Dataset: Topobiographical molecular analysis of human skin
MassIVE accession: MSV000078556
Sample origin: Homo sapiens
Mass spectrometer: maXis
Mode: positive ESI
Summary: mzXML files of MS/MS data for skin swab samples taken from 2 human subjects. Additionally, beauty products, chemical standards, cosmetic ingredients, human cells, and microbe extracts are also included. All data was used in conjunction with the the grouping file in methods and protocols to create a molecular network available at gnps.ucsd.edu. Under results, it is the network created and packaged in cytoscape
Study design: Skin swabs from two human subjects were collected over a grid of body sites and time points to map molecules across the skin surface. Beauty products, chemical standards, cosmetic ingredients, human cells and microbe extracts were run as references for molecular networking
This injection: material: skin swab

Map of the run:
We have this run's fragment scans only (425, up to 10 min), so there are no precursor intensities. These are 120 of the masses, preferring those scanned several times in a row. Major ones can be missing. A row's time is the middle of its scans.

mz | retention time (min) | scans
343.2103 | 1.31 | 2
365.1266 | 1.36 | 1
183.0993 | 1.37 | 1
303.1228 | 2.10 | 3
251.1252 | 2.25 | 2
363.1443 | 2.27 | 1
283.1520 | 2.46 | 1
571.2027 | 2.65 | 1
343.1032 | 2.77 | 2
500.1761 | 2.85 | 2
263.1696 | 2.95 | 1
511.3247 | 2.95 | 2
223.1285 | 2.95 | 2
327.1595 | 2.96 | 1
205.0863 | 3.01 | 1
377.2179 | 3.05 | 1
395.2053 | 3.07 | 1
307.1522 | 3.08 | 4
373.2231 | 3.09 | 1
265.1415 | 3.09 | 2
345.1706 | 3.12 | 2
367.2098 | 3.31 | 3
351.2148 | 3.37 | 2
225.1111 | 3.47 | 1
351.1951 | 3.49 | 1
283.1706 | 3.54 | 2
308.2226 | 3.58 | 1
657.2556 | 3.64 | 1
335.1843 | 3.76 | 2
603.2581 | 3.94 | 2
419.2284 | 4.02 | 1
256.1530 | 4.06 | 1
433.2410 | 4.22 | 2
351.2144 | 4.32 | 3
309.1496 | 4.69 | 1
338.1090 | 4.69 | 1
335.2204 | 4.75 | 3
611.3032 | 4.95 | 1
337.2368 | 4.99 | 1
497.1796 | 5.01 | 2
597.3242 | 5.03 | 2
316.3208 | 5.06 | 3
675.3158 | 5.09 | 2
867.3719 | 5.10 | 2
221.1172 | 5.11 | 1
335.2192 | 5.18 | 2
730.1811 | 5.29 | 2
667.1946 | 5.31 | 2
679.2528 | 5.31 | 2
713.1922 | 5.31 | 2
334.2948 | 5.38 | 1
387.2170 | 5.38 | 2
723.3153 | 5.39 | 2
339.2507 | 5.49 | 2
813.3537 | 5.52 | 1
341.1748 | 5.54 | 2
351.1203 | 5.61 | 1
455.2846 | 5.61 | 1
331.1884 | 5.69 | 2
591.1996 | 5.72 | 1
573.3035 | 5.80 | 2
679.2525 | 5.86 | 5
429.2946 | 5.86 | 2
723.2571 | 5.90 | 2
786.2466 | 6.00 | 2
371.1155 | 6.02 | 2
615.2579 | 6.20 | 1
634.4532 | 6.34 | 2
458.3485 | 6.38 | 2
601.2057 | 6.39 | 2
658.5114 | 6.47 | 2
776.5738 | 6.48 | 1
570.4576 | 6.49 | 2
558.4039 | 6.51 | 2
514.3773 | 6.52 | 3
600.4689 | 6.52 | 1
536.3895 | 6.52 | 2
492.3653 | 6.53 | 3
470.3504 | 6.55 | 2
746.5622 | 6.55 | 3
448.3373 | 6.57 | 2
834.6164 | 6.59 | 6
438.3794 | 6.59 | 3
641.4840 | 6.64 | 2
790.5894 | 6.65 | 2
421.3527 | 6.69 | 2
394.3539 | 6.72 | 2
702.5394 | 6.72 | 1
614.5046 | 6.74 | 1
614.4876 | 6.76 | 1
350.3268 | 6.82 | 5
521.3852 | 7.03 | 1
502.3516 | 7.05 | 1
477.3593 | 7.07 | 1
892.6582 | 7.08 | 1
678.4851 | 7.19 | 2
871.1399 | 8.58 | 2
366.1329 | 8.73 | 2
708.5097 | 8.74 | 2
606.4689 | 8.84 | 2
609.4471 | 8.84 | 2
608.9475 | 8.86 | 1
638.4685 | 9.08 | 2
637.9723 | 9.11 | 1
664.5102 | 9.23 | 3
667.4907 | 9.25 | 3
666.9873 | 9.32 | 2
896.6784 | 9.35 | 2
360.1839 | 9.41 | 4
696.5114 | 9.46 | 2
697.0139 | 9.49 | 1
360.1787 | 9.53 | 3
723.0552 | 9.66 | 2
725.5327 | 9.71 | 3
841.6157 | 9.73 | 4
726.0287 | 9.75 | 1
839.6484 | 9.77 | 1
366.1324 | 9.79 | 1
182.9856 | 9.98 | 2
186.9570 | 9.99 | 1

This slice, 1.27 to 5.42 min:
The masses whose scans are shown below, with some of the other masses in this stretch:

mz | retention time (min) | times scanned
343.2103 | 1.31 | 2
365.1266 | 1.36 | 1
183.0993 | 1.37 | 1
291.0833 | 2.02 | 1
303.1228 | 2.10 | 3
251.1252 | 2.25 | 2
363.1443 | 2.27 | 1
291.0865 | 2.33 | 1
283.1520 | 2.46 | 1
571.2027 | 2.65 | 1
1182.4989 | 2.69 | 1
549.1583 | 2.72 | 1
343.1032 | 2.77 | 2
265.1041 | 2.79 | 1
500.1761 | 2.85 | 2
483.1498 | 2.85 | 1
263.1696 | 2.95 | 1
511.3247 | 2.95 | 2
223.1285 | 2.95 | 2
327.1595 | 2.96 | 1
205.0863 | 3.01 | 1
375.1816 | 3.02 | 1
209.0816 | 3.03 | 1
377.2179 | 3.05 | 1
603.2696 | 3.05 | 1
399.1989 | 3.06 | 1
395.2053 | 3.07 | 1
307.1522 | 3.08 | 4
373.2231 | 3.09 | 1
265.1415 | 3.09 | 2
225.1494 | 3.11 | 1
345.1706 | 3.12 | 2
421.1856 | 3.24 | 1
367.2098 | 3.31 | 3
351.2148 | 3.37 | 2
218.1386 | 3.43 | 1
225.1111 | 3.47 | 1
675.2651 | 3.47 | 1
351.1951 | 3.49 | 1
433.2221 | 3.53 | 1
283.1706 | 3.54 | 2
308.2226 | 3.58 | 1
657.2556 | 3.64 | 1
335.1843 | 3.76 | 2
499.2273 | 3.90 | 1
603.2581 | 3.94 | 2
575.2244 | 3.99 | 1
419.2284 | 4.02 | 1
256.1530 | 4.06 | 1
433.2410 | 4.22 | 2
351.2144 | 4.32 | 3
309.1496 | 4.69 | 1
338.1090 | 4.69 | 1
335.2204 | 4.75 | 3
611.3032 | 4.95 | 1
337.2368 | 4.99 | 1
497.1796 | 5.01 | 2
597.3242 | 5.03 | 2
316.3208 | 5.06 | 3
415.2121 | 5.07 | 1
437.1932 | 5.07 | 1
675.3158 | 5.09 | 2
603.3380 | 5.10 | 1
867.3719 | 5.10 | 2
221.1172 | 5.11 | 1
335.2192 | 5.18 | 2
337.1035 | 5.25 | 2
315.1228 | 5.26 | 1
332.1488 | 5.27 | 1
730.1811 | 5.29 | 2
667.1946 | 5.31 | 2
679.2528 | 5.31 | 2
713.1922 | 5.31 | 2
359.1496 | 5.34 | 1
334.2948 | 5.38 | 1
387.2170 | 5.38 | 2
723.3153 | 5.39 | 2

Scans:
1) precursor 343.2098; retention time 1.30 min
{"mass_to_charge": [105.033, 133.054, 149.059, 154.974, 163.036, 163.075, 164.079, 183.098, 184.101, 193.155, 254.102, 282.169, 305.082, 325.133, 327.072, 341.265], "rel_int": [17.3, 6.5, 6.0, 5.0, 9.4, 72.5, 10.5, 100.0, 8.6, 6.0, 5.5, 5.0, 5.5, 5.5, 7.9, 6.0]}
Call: Composition C16H32NaO6+; not identified further.
Peak formulas, by exact mass:
  193.155 C11H22NaO+
  163.075 C10H11O2+
  149.059 C9H9O2+
  105.033 C7H5O+

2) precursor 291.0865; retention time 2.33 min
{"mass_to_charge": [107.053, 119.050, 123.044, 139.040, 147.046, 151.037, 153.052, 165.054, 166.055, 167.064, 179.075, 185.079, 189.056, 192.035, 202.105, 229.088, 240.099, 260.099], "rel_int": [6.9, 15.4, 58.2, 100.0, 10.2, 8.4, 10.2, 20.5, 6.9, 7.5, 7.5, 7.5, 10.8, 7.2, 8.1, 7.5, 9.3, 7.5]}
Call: Likely epicatechin, Oc1cc(O)c2c(c1)OC(c1ccc(O)c(O)c1)C(O)C2 (C15H14O6, [M+H]+). Class: Flavonoids.
Chance of each structure for C15H14O6 [M+H]+:
  epicatechin, Oc1cc(O)c2c(c1)OC(c1ccc(O)c(O)c1)C(O)C2, p=0.77
  none of these, p=0.23
Peak formulas, by exact mass:
  165.054 C9H9O3+
  151.037 C8H7O3+
  139.040 C7H7O3+
  123.044 C7H7O2+
  119.050 C8H7O+

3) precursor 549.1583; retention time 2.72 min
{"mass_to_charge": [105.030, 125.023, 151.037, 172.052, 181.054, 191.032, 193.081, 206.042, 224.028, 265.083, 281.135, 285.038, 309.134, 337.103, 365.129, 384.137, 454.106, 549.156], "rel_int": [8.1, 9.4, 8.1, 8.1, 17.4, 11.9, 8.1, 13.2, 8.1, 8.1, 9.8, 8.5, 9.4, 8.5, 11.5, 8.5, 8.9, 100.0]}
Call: Tentative composition C24H30NaO13+. Another ion of the same compound would help confirm this.
Peak formulas, by exact mass:
  549.156 C24H30NaO13+ (precursor)
  337.103 C18H18NaO5+
  309.134 C16H21O6+
  193.081 C9H14NaO3+
  125.023 C6H5O3+
  105.030 C5H6NaO+

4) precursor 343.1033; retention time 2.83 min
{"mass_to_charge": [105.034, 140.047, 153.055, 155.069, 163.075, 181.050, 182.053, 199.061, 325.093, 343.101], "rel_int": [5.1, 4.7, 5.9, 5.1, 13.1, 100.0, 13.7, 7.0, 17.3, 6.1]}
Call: Composition C15H19O9+; not identified further. Class: Tannins.
Peak formulas, by exact mass:
  343.101 C15H19O9+ (precursor)
  325.093 C15H17O8+
  199.061 C9H11O5+
  181.050 C9H9O4+
  163.075 C10H11O2+
  155.069 C8H11O3+
  153.055 C8H9O3+
  105.034 C7H5O+

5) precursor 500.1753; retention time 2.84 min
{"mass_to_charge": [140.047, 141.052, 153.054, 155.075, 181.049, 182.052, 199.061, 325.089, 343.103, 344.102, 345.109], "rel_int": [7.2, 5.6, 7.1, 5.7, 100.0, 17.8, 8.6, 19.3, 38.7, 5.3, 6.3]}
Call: C22H30NO12+; most likely C22H26O12 as [M+NH4]+. No structure assigned. Class: Tannins.
Chance of each structure for C22H26O12 [M+NH4]+:
  4-Hydroxy-2-methoxyphenol 1-O-(6-O-syringoyl)glucoside, COc1cc(O)ccc1OC1OC(COC(=O)c2cc(OC)c(O)c(OC)c2)C(O)C(O)C1O, p=0.23
  COc1cc(OC2OC(COC(=O)c3cc(OC)c(O)c(OC)c3)C(O)C(O)C2O)ccc1O, p=0.12
  none of these, p=0.65
Peak formulas, by exact mass:
  343.103 C15H19O9+
  325.089 C15H17O8+
  199.061 C9H11O5+
  181.049 C9H9O4+
  153.054 C8H9O3+
  141.052 C7H9O3+

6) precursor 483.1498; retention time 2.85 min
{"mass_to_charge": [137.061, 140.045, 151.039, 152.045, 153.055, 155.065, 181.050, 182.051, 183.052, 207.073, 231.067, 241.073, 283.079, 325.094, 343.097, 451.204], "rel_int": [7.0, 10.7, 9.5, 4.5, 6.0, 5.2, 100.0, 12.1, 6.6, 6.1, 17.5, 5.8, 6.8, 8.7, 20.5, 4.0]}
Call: Appears at about the same time as scan 5, and the two masses fit one molecule, C22H26O12, as [M+NH4]+ there and [M+H]+ here. [M+H]+ of C22H26O12; a weak lead is 4-Hydroxy-2-methoxyphenol 1-O-(6-O-syringoyl)glucoside, COc1cc(O)ccc1OC1OC(COC(=O)c2cc(OC)c(O)c(OC)c2)C(O)C(O)C1O or something close to it. Class: Tannins.
Chance of each structure for C22H26O12 [M+H]+:
  4-Hydroxy-2-methoxyphenol 1-O-(6-O-syringoyl)glucoside, COc1cc(O)ccc1OC1OC(COC(=O)c2cc(OC)c(O)c(OC)c2)C(O)C(O)C1O, p=0.20
  COc1cc(OC2OC(COC(=O)c3cc(OC)c(O)c(OC)c3)C(O)C(O)C2O)ccc1O, p=0.18
  none of these, p=0.62
Peak formulas, by exact mass:
  343.097 C15H19O9+
  325.094 C15H17O8+
  283.079 C13H15O7+
  181.050 C9H9O4+
  153.055 C8H9O3+
  151.039 C8H7O3+
  137.061 C8H9O2+

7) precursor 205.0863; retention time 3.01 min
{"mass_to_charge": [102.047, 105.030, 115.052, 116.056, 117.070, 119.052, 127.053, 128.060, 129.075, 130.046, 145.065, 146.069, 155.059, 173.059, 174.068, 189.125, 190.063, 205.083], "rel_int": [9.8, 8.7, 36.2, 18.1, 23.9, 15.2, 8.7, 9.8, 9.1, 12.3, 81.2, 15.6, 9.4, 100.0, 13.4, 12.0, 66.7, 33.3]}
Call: Composition C12H13O3+; not identified further.
Peak formulas, by exact mass:
  205.083 C12H13O3+ (precursor)
  173.059 C11H9O2+
  145.065 C10H9O+
  127.053 C10H7+
  117.070 C9H9+
  115.052 C9H7+

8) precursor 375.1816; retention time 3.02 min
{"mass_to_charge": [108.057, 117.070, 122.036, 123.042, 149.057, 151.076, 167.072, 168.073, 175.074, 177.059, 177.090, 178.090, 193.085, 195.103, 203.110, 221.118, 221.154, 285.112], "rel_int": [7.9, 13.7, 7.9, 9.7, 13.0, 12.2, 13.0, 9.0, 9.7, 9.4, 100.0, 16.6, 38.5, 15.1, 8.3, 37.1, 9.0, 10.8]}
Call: Tentative composition C21H27O6+.
Peak formulas, by exact mass:
  285.112 C17H17O4+
  221.154 C14H21O2+
  221.118 C13H17O3+
  193.085 C11H13O3+
  177.090 C11H13O2+
  175.074 C11H11O2+
  151.076 C9H11O2+
  149.057 C9H9O2+
  123.042 C7H7O2+
  117.070 C9H9+

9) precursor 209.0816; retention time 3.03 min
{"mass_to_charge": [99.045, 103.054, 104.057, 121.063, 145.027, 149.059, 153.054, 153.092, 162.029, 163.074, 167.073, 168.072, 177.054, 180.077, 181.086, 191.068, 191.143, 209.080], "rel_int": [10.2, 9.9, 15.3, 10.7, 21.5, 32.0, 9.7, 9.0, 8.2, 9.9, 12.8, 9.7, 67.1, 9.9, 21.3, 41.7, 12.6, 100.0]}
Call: Composition C11H13O4+; not identified further.
Chance of each structure for C11H12O4 [M+H]+:
  Sinapaldehyde, COc1cc(C=CC=O)cc(OC)c1O, p=0.44
  none of these, p=0.56
Peak formulas, by exact mass:
  209.080 C11H13O4+ (precursor)
  191.068 C11H11O3+
  181.086 C10H13O3+
  177.054 C10H9O3+
  163.074 C10H11O2+
  153.054 C8H9O3+
  149.059 C9H9O2+
  145.027 C9H5O2+
  121.063 C8H9O+
  103.054 C8H7+
  99.045 C5H7O2+

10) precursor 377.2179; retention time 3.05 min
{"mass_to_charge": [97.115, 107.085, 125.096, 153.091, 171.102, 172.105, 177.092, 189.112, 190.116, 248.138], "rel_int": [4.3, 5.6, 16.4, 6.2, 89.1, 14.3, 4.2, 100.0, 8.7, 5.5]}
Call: Composition C18H33O8+; not identified further. Class: Fatty Acyls.
Peak formulas, by exact mass:
  189.112 C9H17O4+
  177.092 C11H13O2+
  171.102 C9H15O3+
  153.091 C9H13O2+
  125.096 C8H13O+
  107.085 C8H11+

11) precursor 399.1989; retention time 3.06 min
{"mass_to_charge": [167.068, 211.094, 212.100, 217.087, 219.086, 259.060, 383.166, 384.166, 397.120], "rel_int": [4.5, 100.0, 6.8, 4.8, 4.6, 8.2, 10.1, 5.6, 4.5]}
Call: Composition C18H32NaO8+; not identified further. Another ion of the same compound would help confirm this.
Peak formulas, by exact mass:
  383.166 C17H28NaO8+
  219.086 C9H15O6+
  217.087 C13H13O3+

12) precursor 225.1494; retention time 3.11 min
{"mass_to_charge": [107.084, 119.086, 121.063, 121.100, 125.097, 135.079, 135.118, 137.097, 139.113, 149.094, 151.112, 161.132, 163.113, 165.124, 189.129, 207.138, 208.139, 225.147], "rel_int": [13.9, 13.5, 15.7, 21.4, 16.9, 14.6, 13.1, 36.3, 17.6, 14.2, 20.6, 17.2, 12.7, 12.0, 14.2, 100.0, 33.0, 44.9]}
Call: Composition C13H21O3+; not identified further.
Peak formulas, by exact mass:
  225.147 C13H21O3+ (precursor)
  207.138 C13H19O2+
  161.132 C12H17+
  151.112 C10H15O+
  149.094 C10H13O+
  137.097 C9H13O+
  135.118 C10H15+
  135.079 C9H11O+
  125.097 C8H13O+
  121.100 C9H13+
  121.063 C8H9O+
  119.086 C9H11+
  107.084 C8H11+

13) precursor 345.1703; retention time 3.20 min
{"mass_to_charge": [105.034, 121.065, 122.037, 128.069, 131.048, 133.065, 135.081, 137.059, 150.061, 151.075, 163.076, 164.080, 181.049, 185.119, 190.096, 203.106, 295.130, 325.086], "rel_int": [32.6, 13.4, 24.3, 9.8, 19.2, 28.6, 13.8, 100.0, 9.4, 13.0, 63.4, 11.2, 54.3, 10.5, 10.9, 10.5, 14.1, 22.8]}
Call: Composition C20H25O5+; not identified further.
Chance of each structure:
  Secoisolariciresinol, COc1cc(CC(CO)C(CO)Cc2ccc(O)c(OC)c2)ccc1O as [M+H-H2O]+, p=0.25
  3,4-Divanillyltetrahydrofuran, COc1cc(CC2COCC2Cc2ccc(O)c(OC)c2)ccc1O as [M+H]+, p=0.09
  none of these, p=0.66
Peak formulas, by exact mass:
  295.130 C19H19O3+
  203.106 C13H15O2+
  181.049 C9H9O4+
  163.076 C10H11O2+
  151.075 C9H11O2+
  137.059 C8H9O2+
  135.081 C9H11O+
  133.065 C9H9O+
  131.048 C9H7O+
  121.065 C8H9O+
  105.034 C7H5O+

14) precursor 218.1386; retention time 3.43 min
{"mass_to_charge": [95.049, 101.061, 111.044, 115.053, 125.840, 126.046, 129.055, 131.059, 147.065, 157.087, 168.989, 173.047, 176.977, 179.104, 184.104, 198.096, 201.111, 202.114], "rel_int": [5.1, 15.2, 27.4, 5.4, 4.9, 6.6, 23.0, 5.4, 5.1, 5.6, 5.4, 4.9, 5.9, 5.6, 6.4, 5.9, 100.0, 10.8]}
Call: C10H20NO4+; most likely C10H16O4 as [M+NH4]+. No structure assigned.
Chance of each structure for C10H16O4 [M+NH4]+:
  1,6-dioxacyclododecane-7,12-dione, O=C1CCCCC(=O)OCCCCO1, p=0.16
  2,2-dimethyl-1,4-dioxecane-5,10-dione, CC1(C)COC(=O)CCCCC(=O)O1, p=0.14
  2,3-dimethyl-1,4-dioxecane-5,10-dione, CC1OC(=O)CCCCC(=O)OC1C, p=0.11
  none of these, p=0.59
Peak formulas, by exact mass:
  201.111 C10H17O4+
  147.065 C6H11O4+
  129.055 C6H9O3+
  115.053 C9H7+
  111.044 C6H7O2+
  101.061 C5H9O2+
  95.049 C6H7O+

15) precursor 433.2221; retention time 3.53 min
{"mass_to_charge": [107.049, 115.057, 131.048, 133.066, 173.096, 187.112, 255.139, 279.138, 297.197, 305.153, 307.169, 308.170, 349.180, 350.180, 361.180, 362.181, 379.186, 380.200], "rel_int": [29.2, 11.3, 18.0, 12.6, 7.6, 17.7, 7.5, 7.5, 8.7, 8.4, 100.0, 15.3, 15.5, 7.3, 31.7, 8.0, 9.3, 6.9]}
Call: C24H33O7+; most likely C24H32O7 as [M+H]+. No structure assigned.
Peak formulas, by exact mass:
  379.186 C24H27O4+
  361.180 C24H25O3+
  349.180 C23H25O3+
  307.169 C21H23O2+
  305.153 C21H21O2+
  255.139 C17H19O2+
  187.112 C13H15O+
  173.096 C12H13O+
  131.048 C9H7O+
  107.049 C7H7O+

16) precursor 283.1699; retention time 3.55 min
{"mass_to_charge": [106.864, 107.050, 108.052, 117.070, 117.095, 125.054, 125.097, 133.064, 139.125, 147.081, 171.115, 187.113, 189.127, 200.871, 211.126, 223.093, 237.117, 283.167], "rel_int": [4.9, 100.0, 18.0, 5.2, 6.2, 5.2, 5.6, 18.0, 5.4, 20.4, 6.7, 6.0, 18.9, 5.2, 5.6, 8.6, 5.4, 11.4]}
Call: Composition C19H23O2+; not identified further.
Peak formulas, by exact mass:
  283.167 C19H23O2+ (precursor)
  189.127 C13H17O+
  187.113 C13H15O+
  171.115 C13H15+
  147.081 C10H11O+
  133.064 C9H9O+
  125.097 C8H13O+
  117.070 C9H9+
  107.050 C7H7O+

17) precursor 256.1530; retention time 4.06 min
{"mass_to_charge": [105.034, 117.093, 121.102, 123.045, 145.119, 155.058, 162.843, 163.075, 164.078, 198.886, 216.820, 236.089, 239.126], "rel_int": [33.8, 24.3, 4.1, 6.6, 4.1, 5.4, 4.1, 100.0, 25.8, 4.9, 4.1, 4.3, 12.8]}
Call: C13H22NO4+; most likely C13H18O4 as [M+NH4]+. No structure assigned. Class: Benzene and substituted derivatives.
Chance of each structure for C13H18O4 [M+NH4]+:
  1-(2-hydroxypropoxy)propan-2-yl benzoate, CC(O)COCC(C)OC(=O)c1ccccc1, p=0.28
  1-(1-hydroxypropan-2-yloxy)propan-2-yl benzoate, CC(CO)OCC(C)OC(=O)c1ccccc1, p=0.09
  2-(2-hydroxypropoxy)propyl benzoate, CC(O)COC(C)COC(=O)c1ccccc1, p=0.07
  2-(1-hydroxypropan-2-yloxy)propyl benzoate, CC(CO)OC(C)COC(=O)c1ccccc1, p=0.03
  none of these, p=0.53
Peak formulas, by exact mass:
  239.126 C13H19O4+
  163.075 C10H11O2+
  123.045 C7H7O2+
  121.102 C9H13+
  105.034 C7H5O+

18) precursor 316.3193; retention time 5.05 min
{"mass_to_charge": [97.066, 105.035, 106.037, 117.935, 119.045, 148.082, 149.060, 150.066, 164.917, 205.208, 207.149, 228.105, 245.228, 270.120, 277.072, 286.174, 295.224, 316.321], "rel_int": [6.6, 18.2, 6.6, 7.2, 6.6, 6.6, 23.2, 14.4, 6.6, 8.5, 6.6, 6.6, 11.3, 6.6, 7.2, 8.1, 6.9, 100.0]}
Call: Tentative composition C19H42NO2+. This scan alone may not settle the call.

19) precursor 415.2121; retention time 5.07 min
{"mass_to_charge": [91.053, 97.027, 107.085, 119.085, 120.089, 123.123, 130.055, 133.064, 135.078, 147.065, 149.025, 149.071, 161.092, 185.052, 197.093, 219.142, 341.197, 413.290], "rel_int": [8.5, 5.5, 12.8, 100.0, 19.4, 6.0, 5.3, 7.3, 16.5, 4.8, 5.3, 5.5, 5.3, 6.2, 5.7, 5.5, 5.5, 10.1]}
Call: Composition C24H31O6+; not identified further.
Peak formulas, by exact mass:
  197.093 C14H13O+
  147.065 C6H11O4+
  135.078 C9H11O+
  133.064 C9H9O+
  119.085 C9H11+
  107.085 C8H11+
  97.027 C5H5O2+
  91.053 C7H7+

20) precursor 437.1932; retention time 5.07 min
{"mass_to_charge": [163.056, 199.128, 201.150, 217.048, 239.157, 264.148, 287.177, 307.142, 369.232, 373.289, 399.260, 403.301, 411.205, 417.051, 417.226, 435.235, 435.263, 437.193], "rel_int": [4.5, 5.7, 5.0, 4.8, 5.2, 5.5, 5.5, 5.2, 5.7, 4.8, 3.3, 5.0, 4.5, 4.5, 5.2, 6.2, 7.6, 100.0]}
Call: Composition C24H30NaO6+; not identified further. Another ion of the same compound would help confirm this.

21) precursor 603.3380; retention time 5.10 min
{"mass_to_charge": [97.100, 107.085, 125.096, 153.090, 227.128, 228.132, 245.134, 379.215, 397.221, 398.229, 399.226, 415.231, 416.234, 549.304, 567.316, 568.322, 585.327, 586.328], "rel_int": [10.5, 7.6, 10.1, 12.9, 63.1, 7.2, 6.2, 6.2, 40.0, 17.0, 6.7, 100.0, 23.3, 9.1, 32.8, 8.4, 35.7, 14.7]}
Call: Tentative composition C30H51O12+.
Peak formulas, by exact mass:
  585.327 C30H49O11+
  567.316 C30H47O10+
  549.304 C30H45O9+
  415.231 C21H35O8+
  397.221 C21H33O7+
  245.134 C19H17+
  227.128 C12H19O4+
  153.090 C9H13O2+
  125.096 C8H13O+
  107.085 C8H11+
  97.100 C7H13+

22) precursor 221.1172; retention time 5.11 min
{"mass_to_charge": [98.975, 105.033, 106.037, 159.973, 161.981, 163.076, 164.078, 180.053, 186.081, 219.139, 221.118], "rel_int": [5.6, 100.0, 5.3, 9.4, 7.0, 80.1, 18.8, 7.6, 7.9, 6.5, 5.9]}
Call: Tentative composition C13H17O3+. This scan alone may not settle the call.
Peak formulas, by exact mass:
  221.118 C13H17O3+ (precursor)
  163.076 C10H11O2+
  105.033 C7H5O+

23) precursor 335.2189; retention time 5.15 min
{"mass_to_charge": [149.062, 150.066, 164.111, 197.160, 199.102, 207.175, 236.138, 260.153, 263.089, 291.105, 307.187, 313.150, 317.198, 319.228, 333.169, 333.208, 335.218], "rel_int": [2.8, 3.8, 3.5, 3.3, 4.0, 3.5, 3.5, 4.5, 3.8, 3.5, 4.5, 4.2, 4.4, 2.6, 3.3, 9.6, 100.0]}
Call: Tentative composition C20H31O4+. This scan alone may not settle the call.

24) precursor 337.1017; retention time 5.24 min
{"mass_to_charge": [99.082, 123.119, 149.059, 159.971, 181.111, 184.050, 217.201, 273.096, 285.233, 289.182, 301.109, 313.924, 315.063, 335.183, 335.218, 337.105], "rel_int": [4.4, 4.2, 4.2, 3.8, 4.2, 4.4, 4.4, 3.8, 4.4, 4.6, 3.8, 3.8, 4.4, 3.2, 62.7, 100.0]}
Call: Tentative composition C18H18NaO5+. Another ion of the same compound would help confirm this.

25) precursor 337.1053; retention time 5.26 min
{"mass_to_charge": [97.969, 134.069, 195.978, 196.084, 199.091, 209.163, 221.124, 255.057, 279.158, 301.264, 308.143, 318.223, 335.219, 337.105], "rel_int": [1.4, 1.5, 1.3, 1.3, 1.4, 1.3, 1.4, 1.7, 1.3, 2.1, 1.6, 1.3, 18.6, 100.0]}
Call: Tentative composition C18H18NaO5+. Another ion of the same compound would help confirm this.

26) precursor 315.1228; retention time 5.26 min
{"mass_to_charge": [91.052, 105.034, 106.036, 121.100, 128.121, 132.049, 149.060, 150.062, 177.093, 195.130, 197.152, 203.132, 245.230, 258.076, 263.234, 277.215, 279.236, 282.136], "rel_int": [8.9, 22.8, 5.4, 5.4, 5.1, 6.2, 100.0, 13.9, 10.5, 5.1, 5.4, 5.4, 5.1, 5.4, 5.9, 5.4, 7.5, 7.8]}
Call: Likely Diethylene glycol dibenzoate, O=C(OCCOCCOC(=O)c1ccccc1)c1ccccc1 (C18H18O5, [M+H]+). This scan alone may not settle the call.
Chance of each structure for C18H18O5 [M+H]+:
  Diethylene glycol dibenzoate, O=C(OCCOCCOC(=O)c1ccccc1)c1ccccc1, p=0.71
  none of these, p=0.29
Peak formulas, by exact mass:
  149.060 C9H9O2+ (*CCOC(=O)c1ccccc1)
  121.100 C9H13+
  105.034 C7H5O+ benzoyl
  91.052 C7H7+

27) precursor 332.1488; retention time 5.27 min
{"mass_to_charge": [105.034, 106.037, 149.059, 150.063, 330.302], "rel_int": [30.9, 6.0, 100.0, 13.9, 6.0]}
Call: Appears at about the same time as scan 26, and together they fit one molecule, C18H18O5, as [M+H]+ there and [M+NH4]+ here. Likely Diethylene glycol dibenzoate, O=C(OCCOCCOC(=O)c1ccccc1)c1ccccc1 (C18H18O5, [M+NH4]+). Class: Benzene and substituted derivatives. This scan alone may not settle the call.
Chance of each structure for C18H18O5 [M+NH4]+:
  Diethylene glycol dibenzoate, O=C(OCCOCCOC(=O)c1ccccc1)c1ccccc1, p=0.79
  none of these, p=0.21
Peak formulas, by exact mass:
  149.059 C9H9O2+ (*CCOC(=O)c1ccccc1)
  105.034 C7H5O+ benzoyl

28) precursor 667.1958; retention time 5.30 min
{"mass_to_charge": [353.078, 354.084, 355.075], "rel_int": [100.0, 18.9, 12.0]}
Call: Elutes with scan 26, and the two masses fit one molecule, C18H18O5, as [M+H]+ there and [2M+K]+ here. Without that clue: Tentative composition C32H36NaO14+. This scan alone may not settle the call.

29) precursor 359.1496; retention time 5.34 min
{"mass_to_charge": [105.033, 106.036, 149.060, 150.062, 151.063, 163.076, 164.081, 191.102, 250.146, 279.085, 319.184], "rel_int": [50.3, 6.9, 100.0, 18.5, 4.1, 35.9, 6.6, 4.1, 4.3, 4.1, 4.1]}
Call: Likely Triethylene glycol dibenzoate, O=C(OCCOCCOCCOC(=O)c1ccccc1)c1ccccc1 (C20H22O6, [M+H]+).
Chance of each structure for C20H22O6 [M+H]+:
  Triethylene glycol dibenzoate, O=C(OCCOCCOCCOC(=O)c1ccccc1)c1ccccc1, p=0.85
  none of these, p=0.15
Peak formulas, by exact mass:
  279.085 C14H15O6+
  163.076 C10H11O2+
  149.060 C9H9O2+ (*CCOC(=O)c1ccccc1)
  105.033 C7H5O+ benzoyl

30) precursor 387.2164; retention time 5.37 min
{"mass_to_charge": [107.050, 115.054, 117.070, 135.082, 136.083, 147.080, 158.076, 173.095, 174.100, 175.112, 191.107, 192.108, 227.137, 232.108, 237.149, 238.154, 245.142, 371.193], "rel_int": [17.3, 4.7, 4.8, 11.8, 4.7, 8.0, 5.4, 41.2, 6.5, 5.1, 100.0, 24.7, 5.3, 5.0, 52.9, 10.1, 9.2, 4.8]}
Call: Likely CCOCC(O)COc1ccc(C(C)(C)c2ccc(OCC3CO3)cc2)cc1 (C23H30O5, [M+H]+).
Chance of each structure for C23H30O5 [M+H]+:
  CCOCC(O)COc1ccc(C(C)(C)c2ccc(OCC3CO3)cc2)cc1, p=0.70
  none of these, p=0.30
Peak formulas, by exact mass:
  237.149 C14H21O3+ (*C(C)(C)c1ccc(OCC(O)COCC)cc1)
  191.107 C12H15O2+ (*C(C)(C)c1ccc(OCC2CO2)cc1)
  175.112 C12H15O+
  173.095 C12H13O+
  147.080 C10H11O+
  117.070 C9H9+
  115.054 C9H7+
  107.050 C7H7O+

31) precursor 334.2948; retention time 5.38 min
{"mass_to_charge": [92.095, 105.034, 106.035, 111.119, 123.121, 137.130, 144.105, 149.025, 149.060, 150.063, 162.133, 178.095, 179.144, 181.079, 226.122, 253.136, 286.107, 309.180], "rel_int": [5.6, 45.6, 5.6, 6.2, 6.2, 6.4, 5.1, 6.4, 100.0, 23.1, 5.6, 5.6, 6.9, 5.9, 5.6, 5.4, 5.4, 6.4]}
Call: Tentative composition C18H40NO4+. Another ion of the same compound would help confirm this.

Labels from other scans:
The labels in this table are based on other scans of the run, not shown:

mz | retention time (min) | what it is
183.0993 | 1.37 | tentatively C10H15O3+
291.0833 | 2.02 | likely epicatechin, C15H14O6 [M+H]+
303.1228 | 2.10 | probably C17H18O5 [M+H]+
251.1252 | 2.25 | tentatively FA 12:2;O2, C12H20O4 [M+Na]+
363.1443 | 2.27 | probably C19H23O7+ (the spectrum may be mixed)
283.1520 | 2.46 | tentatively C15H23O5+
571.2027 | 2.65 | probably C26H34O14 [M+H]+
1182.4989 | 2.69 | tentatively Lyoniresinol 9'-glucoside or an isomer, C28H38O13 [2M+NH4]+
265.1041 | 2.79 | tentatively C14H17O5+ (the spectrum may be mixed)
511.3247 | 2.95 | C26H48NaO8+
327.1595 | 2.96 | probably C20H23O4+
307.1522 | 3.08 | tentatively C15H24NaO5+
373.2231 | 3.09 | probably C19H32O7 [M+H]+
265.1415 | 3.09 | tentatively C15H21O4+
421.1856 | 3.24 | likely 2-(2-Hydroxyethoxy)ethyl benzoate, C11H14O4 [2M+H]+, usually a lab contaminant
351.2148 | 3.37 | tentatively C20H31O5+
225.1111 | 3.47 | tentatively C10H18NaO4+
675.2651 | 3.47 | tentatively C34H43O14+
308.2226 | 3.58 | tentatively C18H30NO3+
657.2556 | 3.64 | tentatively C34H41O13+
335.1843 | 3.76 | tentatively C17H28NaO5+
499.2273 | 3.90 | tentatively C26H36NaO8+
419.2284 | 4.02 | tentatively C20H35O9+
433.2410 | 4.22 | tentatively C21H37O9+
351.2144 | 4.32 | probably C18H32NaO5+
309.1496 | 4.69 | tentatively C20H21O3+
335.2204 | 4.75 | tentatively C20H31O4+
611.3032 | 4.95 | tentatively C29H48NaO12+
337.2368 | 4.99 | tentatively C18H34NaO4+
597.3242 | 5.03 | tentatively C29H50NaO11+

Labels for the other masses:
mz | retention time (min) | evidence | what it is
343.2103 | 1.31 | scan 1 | C16H32NaO6+
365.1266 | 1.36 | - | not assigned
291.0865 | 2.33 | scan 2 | likely epicatechin, C15H14O6 [M+H]+
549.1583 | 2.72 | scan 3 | tentatively C24H30NaO13+
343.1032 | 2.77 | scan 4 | C15H19O9+
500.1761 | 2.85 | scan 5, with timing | probably [M+NH4]+ of the molecule that gives 483.1498 (C22H26O12)
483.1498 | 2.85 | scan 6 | tentatively 4-Hydroxy-2-methoxyphenol 1-O-(6-O-syringoyl)glucoside or an isomer, C22H26O12 [M+H]+
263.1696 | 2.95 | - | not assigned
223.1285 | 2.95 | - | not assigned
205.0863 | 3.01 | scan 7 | C12H13O3+
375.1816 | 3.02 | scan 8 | tentatively C21H27O6+
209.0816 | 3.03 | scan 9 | C11H13O4+
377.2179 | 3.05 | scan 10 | C18H33O8+
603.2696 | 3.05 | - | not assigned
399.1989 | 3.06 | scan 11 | probably C18H32NaO8+
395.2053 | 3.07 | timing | probably [M+Na]+ of the molecule that gives 373.2231 (C19H32O7)
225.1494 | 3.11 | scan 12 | C13H21O3+
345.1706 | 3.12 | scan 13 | C20H25O5+
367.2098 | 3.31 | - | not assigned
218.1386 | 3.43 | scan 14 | probably C10H16O4 [M+NH4]+
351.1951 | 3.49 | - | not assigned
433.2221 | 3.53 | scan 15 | probably C24H32O7 [M+H]+
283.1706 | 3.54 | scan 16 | C19H23O2+
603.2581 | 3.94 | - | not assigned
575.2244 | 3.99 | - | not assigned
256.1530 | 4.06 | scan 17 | probably C13H18O4 [M+NH4]+
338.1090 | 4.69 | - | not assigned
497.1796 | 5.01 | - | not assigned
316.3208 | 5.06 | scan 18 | tentatively C19H42NO2+
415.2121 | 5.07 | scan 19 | C24H31O6+
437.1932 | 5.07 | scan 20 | probably C24H30NaO6+
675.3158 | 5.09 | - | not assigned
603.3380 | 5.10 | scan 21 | tentatively C30H51O12+
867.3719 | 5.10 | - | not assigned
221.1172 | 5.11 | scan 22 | tentatively C13H17O3+
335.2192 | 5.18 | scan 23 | tentatively C20H31O4+
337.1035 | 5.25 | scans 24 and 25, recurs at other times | tentatively C18H18NaO5+ (perhaps background, or a peak's tail)
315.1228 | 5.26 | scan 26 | likely Diethylene glycol dibenzoate, C18H18O5 [M+H]+, usually a lab contaminant
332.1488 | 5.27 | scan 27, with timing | probably [M+NH4]+ of the molecule that gives 315.1228 (likely Diethylene glycol dibenzoate), usually a lab contaminant
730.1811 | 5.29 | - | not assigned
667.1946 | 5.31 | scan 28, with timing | tentatively C32H36NaO14+, though it may just be [2M+K]+ of the molecule that gives 315.1228 (likely Diethylene glycol dibenzoate), usually a lab contaminant
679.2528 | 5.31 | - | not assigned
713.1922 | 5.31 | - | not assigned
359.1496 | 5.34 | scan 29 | likely Triethylene glycol dibenzoate, C20H22O6 [M+H]+, usually a lab contaminant
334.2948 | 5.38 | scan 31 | tentatively C18H40NO4+
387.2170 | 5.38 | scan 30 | likely CCOCC(O)COc1ccc(C(C)(C)c2ccc(OCC3CO3)cc2)cc1, C23H30O5 [M+H]+
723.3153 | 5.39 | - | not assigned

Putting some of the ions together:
- At 2.85 min, 2 masses probably come from one molecule, tentatively 4-Hydroxy-2-methoxyphenol 1-O-(6-O-syringoyl)glucoside or an isomer (C22H26O12): 483.1498 [M+H]+ and 500.1761 [M+NH4]+.
- At 3.09 min, 2 masses probably come from one molecule, C19H32O7: 373.2231 [M+H]+ and 395.2053 [M+Na]+.
- At 5.26 min, 2 masses probably come from one molecule, likely Diethylene glycol dibenzoate (C18H18O5), usually a lab contaminant: 315.1228 [M+H]+ and 332.1488 [M+NH4]+.